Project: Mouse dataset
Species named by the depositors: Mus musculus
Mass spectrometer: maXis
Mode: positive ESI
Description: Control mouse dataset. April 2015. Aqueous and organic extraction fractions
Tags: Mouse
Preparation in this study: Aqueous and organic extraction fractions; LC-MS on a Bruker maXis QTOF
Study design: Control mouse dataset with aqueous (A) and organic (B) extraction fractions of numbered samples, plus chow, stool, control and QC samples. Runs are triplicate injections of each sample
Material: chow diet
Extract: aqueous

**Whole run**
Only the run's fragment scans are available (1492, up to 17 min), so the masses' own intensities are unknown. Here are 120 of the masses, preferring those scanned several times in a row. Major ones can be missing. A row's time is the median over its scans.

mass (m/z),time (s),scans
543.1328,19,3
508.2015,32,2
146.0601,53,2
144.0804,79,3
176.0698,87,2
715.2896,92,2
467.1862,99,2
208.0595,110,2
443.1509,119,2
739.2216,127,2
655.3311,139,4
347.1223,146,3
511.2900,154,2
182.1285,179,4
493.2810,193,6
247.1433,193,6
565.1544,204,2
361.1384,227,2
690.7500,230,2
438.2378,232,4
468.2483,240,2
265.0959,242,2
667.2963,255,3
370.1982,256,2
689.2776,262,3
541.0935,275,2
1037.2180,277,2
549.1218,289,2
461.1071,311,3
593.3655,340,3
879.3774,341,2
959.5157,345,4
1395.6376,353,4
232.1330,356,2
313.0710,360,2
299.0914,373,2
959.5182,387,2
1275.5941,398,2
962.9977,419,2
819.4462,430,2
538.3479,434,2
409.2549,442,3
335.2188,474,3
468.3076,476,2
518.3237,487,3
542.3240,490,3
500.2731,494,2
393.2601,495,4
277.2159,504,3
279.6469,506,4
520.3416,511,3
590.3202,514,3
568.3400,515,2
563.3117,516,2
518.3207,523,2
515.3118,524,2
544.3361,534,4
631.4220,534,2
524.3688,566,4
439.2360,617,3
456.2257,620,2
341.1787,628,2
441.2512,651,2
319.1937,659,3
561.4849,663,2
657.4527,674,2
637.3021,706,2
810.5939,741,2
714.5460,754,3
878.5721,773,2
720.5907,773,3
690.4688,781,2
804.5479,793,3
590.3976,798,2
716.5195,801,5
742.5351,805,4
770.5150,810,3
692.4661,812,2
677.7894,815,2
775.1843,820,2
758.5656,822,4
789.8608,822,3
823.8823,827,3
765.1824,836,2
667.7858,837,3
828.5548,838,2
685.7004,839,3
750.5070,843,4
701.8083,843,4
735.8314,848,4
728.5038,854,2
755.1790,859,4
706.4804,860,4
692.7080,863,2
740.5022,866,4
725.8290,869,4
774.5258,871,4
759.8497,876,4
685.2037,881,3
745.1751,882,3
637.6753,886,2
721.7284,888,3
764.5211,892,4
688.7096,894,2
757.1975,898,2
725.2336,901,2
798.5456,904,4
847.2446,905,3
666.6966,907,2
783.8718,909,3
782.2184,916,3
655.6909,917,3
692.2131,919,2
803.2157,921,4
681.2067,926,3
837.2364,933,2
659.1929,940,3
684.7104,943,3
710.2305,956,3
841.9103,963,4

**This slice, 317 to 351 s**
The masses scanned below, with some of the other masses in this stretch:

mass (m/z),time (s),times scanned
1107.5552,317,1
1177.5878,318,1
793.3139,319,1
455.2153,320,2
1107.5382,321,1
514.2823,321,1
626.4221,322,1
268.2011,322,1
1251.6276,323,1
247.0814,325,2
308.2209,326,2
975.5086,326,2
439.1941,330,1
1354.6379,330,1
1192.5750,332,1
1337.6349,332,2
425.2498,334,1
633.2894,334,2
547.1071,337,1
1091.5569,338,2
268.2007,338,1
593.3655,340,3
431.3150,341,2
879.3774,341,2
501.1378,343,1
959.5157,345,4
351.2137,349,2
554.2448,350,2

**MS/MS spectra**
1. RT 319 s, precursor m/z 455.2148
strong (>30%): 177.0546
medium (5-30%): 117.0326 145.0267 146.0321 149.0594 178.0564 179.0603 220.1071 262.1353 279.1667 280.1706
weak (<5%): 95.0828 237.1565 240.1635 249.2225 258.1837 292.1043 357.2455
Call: Likely formula C25H30N2O6 ([M+H]+, ion C25H31N2O6+). This scan alone may not settle the call.
Assigned peaks: 117.0326 C8H5O+; 145.0267 C9H5O2+; 149.0594 C9H9O2+; 177.0546 C10H9O3+; 258.1837 C17H24NO+

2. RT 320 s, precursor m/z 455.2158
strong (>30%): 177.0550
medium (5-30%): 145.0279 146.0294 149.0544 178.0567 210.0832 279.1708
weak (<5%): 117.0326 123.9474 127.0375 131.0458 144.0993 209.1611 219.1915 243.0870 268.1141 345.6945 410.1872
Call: Likely formula C25H30N2O6 ([M+H]+, ion C25H31N2O6+).
Assigned peaks: 117.0326 C8H5O+; 131.0458 C4H7N2O3+; 145.0279 C9H5O2+; 149.0544 C4H9N2O4+; 177.0550 C10H9O3+; 279.1708 C15H23N2O3+

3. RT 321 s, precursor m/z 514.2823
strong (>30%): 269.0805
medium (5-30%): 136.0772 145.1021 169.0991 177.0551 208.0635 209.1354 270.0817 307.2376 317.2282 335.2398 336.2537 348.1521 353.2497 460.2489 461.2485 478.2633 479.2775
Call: Best ion formula, uncertain: C26H44NO7S+. Class: Steroids and steroid derivatives.
Ranked candidates for C26H43NO7S [M+H]+: 7-oxo-taurodeoxycholate, CC(CCC(=O)NCCS(=O)(=O)O)C1CCC2C3C(=O)CC4CC(O)CCC4(C)C3CC(O)C12C (0.32); CC(CCC(=O)NCCS(=O)(=O)O)C1CCC23C4C(CC(O)C12C)C1(C)CCC(O)CC1CC43O (0.03); other (0.65)
Assigned peaks: 177.0551 C10H9O3+; 208.0635 C7H14NO4S+; 209.1354 C13H21S+; 269.0805 C16H13O4+; 317.2282 C21H33S+; 460.2489 C26H38NO4S+ (3 H2O lost); 478.2633 C26H40NO5S+ (2 H2O lost)

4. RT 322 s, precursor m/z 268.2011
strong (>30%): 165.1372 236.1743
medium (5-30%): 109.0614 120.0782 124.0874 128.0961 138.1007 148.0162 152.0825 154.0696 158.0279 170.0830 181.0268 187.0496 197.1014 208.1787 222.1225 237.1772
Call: Neutral losses: CH4O to 236.1743, C2H4O2 to 208.1787. Candidate ion formulas, none certain: C14H26N3O2+, score 0.08. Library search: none.

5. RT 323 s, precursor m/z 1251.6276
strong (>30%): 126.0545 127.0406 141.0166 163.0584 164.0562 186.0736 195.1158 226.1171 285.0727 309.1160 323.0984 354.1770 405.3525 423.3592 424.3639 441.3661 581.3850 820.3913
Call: Best ion formula, uncertain: C60H99O27+.

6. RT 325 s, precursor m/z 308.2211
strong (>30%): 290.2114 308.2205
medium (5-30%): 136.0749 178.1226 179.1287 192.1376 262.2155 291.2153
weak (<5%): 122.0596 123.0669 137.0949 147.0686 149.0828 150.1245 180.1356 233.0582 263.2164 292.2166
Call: Likely formula C18H29NO3 ([M+H]+, ion C18H30NO3+). Class: Pyridines and derivatives.
Ranked candidates for C18H29NO3 [M+H]+: 1-hydroxy-12-(5-hydroxy-6-methylpyridin-2-yl)dodecan-6-one, Cc1nc(CCCCCCC(=O)CCCCCO)ccc1O (0.07); CCCCCc1nc(CCCCCCCC(=O)O)ccc1O (in silico) (0.06); other (0.87)
Assigned peaks: 122.0596 C7H8NO+; 136.0749 C8H10NO+; 137.0949 C9H13O+; 178.1226 C11H16NO+; 179.1287 C11H17NO+•; 192.1376 C12H18NO+; 262.2155 C17H28NO+ (CH2O2 lost); 290.2114 C18H28NO2+ (H2O lost); 308.2205 C18H30NO3+ precursor

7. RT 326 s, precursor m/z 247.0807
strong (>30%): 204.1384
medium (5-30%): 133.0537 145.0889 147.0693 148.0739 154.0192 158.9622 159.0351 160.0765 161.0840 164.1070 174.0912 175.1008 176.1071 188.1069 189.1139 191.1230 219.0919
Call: No confident formula. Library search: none.

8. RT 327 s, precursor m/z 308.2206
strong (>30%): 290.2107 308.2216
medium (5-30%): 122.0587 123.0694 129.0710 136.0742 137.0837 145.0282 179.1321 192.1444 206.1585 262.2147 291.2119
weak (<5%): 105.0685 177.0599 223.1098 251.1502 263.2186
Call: Likely formula C18H29NO3 ([M+H]+, ion C18H30NO3+).
Assigned peaks: 105.0685 C8H9+; 122.0587 C7H8NO+; 136.0742 C8H10NO+; 145.0282 C9H5O2+; 262.2147 C17H28NO+ (CH2O2 lost); 290.2107 C18H28NO2+ (H2O lost); 308.2216 C18H30NO3+ precursor

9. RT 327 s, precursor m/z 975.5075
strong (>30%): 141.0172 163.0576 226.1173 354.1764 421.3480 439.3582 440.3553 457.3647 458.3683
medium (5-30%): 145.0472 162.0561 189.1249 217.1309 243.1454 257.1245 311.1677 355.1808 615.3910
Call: No confident formula. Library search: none.

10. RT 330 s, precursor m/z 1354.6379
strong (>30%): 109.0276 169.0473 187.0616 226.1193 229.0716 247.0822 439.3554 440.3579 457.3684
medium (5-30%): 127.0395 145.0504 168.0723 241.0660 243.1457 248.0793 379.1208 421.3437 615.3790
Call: Best ion formula, uncertain: C63H101O31+. What was isolated is the M+1 isotope of that ion.

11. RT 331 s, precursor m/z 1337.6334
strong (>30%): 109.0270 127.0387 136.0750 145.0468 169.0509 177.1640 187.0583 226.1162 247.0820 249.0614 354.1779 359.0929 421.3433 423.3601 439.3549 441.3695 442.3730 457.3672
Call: No confident formula. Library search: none.

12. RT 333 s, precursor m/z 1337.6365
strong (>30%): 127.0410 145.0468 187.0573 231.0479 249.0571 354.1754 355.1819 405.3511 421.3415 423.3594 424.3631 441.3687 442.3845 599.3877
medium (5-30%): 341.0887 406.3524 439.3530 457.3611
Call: No confident formula. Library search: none.

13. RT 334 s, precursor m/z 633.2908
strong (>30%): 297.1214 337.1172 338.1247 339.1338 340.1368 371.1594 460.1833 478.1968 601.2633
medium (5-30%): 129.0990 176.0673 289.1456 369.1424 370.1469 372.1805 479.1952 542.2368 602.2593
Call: [M+H]+ of C34H40N4O8; best candidate, uncertain: C=CC1=C(C)C(Cc2[nH]c(C3c4[nH]c(CC5NC(=O)C(C)=C5CCO)c(C)c4C(=O)C3C(=O)OC)c(CCC(=O)O)c2C)NC1=O. Class: Tetrapyrroles and derivatives. This scan alone may not settle the call.
Ranked candidates for C34H40N4O8 [M+H]+: C=CC1=C(C)C(Cc2[nH]c(C3c4[nH]c(CC5NC(=O)C(C)=C5CCO)c(C)c4C(=O)C3C(=O)OC)c(CCC(=O)O)c2C)NC1=O (0.61); other (0.39)
Assigned peaks: 297.1214 C17H17N2O3+; 337.1172 C19H17N2O4+; 339.1338 C19H19N2O4+; 369.1424 C20H21N2O5+; 370.1469 C17H24NO8+; 371.1594 C20H23N2O5+; 372.1805 C21H26NO5+; 460.1833 C26H26N3O5+; 479.1952 C27H29NO7+•; 601.2633 C33H37N4O7+ (CH4O lost)

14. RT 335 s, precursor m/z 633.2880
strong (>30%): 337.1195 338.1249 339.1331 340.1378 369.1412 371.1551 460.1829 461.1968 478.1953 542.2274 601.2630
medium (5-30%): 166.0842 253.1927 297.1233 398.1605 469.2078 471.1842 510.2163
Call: [M+H]+ of C34H40N4O8; best candidate, uncertain: C=CC1=C(C)C(Cc2[nH]c(C3c4[nH]c(CC5NC(=O)C(C)=C5CCO)c(C)c4C(=O)C3C(=O)OC)c(CCC(=O)O)c2C)NC1=O. Class: Tetrapyrroles and derivatives.
Ranked candidates for C34H40N4O8 [M+H]+: C=CC1=C(C)C(Cc2[nH]c(C3c4[nH]c(CC5NC(=O)C(C)=C5CCO)c(C)c4C(=O)C3C(=O)OC)c(CCC(=O)O)c2C)NC1=O (0.60); other (0.40)
Assigned peaks: 253.1927 C19H25+; 297.1233 C17H17N2O3+; 339.1331 C19H19N2O4+; 371.1551 C15H23N4O7+; 398.1605 C22H24NO6+; 460.1829 C26H26N3O5+; 471.1842 C23H27N4O7+; 478.1953 C26H28N3O6+; 510.2163 C31H30N2O5+•; 542.2274 C31H32N3O6+ (C3H9NO2 lost); 601.2630 C33H37N4O7+ (CH4O lost)

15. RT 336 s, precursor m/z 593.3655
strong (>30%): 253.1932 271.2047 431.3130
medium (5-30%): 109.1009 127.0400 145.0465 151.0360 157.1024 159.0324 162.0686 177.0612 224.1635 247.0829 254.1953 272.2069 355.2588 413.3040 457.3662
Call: Ion formula C33H53O9+; adduct and structure open. This scan alone may not settle the call.

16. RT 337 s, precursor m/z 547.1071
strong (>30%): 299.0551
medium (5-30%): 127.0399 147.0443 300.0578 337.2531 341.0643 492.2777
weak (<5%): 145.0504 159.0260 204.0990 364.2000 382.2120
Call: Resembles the [M+H]+ spectrum of Luteolin 7-O-(6''-malonylglucoside) (O=C(O)CC(=O)OCC1OC(Oc2cc(O)c3c(=O)cc(-c4ccc(O)c(O)c4)oc3c2)C(O)C(O)C1O, m/z 535.1082); the precursor differs by +C. 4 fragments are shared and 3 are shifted. Ion C25H23O14+, neutral C25H22O14. The formula is firmer than the structure.
Assigned peaks: 299.0551 C16H11O6+

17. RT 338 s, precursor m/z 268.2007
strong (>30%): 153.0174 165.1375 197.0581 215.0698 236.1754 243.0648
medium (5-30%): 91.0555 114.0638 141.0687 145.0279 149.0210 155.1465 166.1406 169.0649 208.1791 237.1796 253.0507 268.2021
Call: Neutral losses: CH4O to 236.1754, C2H4O2 to 208.1791. No confident formula. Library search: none.

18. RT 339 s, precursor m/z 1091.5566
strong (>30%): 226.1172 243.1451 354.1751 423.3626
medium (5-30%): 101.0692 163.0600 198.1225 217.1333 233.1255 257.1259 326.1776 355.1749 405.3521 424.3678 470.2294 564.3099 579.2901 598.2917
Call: Best ion formula, uncertain: C53H87O23+. This scan alone may not settle the call. Some main peaks are unassigned, so the spectrum may be mixed.

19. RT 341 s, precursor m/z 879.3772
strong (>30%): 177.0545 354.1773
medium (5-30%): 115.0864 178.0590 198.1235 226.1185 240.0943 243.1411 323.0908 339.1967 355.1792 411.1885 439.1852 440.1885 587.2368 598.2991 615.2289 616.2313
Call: By mass alone: 115.0864 C5H11N2O+. No confident formula. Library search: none.

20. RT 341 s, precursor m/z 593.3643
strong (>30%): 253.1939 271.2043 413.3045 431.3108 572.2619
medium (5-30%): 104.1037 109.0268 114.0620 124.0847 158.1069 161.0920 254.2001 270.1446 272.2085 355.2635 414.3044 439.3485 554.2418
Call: Ion formula C33H53O9+; adduct and structure open. This scan alone may not settle the call. Some main peaks are unassigned, so the spectrum may be mixed.

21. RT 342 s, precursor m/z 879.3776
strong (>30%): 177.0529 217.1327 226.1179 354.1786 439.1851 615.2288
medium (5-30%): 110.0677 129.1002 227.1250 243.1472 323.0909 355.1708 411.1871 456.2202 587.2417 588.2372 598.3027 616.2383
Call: No confident formula. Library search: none.

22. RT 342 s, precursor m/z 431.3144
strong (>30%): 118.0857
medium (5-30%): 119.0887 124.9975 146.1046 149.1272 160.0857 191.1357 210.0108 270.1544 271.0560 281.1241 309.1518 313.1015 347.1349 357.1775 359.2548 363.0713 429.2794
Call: Best ion formula, uncertain: C27H43O4+. This scan alone may not settle the call. Some main peaks are unassigned, so the spectrum may be mixed.

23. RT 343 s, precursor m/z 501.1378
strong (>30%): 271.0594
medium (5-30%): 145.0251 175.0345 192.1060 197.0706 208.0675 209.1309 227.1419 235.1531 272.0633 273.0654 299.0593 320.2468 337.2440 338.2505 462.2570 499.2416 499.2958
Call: Candidate ion formulas, none certain: C22H27N2NaO8P+, score 0.11. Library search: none.

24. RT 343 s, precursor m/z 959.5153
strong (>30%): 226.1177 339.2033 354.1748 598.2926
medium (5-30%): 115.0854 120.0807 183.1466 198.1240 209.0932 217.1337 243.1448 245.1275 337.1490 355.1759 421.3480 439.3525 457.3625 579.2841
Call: By mass alone: 120.0807 C8H10N+, 115.0854 C5H11N2O+. Commonly read as 120.0807 (phenylalanine immonium), though other structures fit. No confident formula. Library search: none.

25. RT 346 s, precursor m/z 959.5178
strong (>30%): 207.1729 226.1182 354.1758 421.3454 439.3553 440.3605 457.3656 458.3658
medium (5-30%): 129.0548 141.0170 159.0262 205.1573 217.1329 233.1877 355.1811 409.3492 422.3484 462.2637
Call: [M+H]+ of C48H78O19; a weak lead is CC1OC(OC2C(OC3C(OC4CCC5(C)C(CCC6(C)C5CC=C5C7CC(C)(CO)CC(O)C7(C)CCC56C)C4(C)CO)OC(C(=O)O)C(O)C3O)OC(CO)C(O)C2O)C(O)C(O)C1O or something close to it.
Ranked candidates for C48H78O19 [M+H]+: CC1OC(OC2C(OC3C(OC4CCC5(C)C(CCC6(C)C5CC=C5C7CC(C)(CO)CC(O)C7(C)CCC56C)C4(C)CO)OC(C(=O)O)C(O)C3O)OC(CO)C(O)C2O)C(O)C(O)C1O (0.26); soyasaponin A3, CC1OC(OC2C(OC3C(OC4CCC5(C)C(CCC6(C)C5CC=C5C7CC(C)(C)C(O)C(O)C7(C)CCC56C)C4(C)CO)OC(C(=O)O)C(O)C3O)OC(CO)C(O)C2O)C(O)C(O)C1O (0.11); CC1OC(OC2C(OC3C(OC4CCC5(C)C(CCC6(C)C5CC=C5C7CC(C)(CO)C(C)C(O)C7(C)CCC56C)C4CO)OC(C(=O)O)C(O)C3O)OC(CO)C(O)C2O)C(O)C(O)C1O (0.05); other (0.58)
Assigned peaks: 129.0548 C6H9O3+; 141.0170 C6H5O4+; 205.1573 C14H21O+; 207.1729 C14H23O+; 226.1182 C12H18O4+•; 233.1877 C16H25O+; 421.3454 C30H45O+; 439.3553 C30H47O2+; 457.3656 C30H49O3+

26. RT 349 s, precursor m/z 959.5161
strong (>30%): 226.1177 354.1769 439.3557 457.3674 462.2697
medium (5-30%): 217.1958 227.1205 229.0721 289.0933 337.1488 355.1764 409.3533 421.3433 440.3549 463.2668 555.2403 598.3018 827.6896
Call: Ion formula C48H79O19+; adduct and structure open. This scan alone may not settle the call.
Assigned peaks: 217.1958 C16H25+; 226.1177 C12H18O4+•; 337.1488 C14H25O9+; 355.1764 C18H27O7+; 421.3433 C30H45O+; 439.3557 C30H47O2+; 457.3674 C30H49O3+; 463.2668 C26H39O7+; 555.2403 C27H39O12+

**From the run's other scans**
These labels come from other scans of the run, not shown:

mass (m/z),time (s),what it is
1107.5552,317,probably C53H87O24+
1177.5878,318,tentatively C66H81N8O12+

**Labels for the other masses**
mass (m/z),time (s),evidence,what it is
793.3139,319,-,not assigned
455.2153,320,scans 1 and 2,probably C25H30N2O6 [M+H]+
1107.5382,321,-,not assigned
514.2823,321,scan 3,tentatively C26H44NO7S+
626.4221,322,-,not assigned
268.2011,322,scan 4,not assigned
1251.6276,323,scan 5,tentatively C60H99O27+
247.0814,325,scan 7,not assigned
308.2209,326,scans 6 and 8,probably C18H29NO3 [M+H]+
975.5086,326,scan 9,not assigned
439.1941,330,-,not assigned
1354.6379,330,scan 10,perhaps an isotope peak of C63H101O31+
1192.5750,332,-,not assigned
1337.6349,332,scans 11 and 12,not assigned
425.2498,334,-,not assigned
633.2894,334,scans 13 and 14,"tentatively C=CC1=C(C)C(Cc2[nH]c(C3c4[nH]c(CC5NC(=O)C(C)=C5CCO)c(C)c4C(=O)C3C(=O)OC)c(CCC(=O)O)c2C)NC1=O, C34H40N4O8 [M+H]+"
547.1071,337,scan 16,probably C25H22O14 [M+H]+
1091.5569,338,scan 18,tentatively C53H87O23+ (the spectrum may be mixed)
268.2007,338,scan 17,not assigned
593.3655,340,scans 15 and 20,probably C33H53O9+
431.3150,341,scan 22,tentatively C27H43O4+ (the spectrum may be mixed)
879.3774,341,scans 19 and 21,not assigned
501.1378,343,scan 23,not assigned
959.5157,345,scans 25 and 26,"tentatively CC1OC(OC2C(OC3C(OC4CCC5(C)C(CCC6(C)C5CC=C5C7CC(C)(CO)CC(O)C7(C)CCC56C)C4(C)CO)OC(C(=O)O)C(O)C3O)OC(CO)C(O)C2O)C(O)C(O)C1O or an isomer, C48H78O19 [M+H]+"
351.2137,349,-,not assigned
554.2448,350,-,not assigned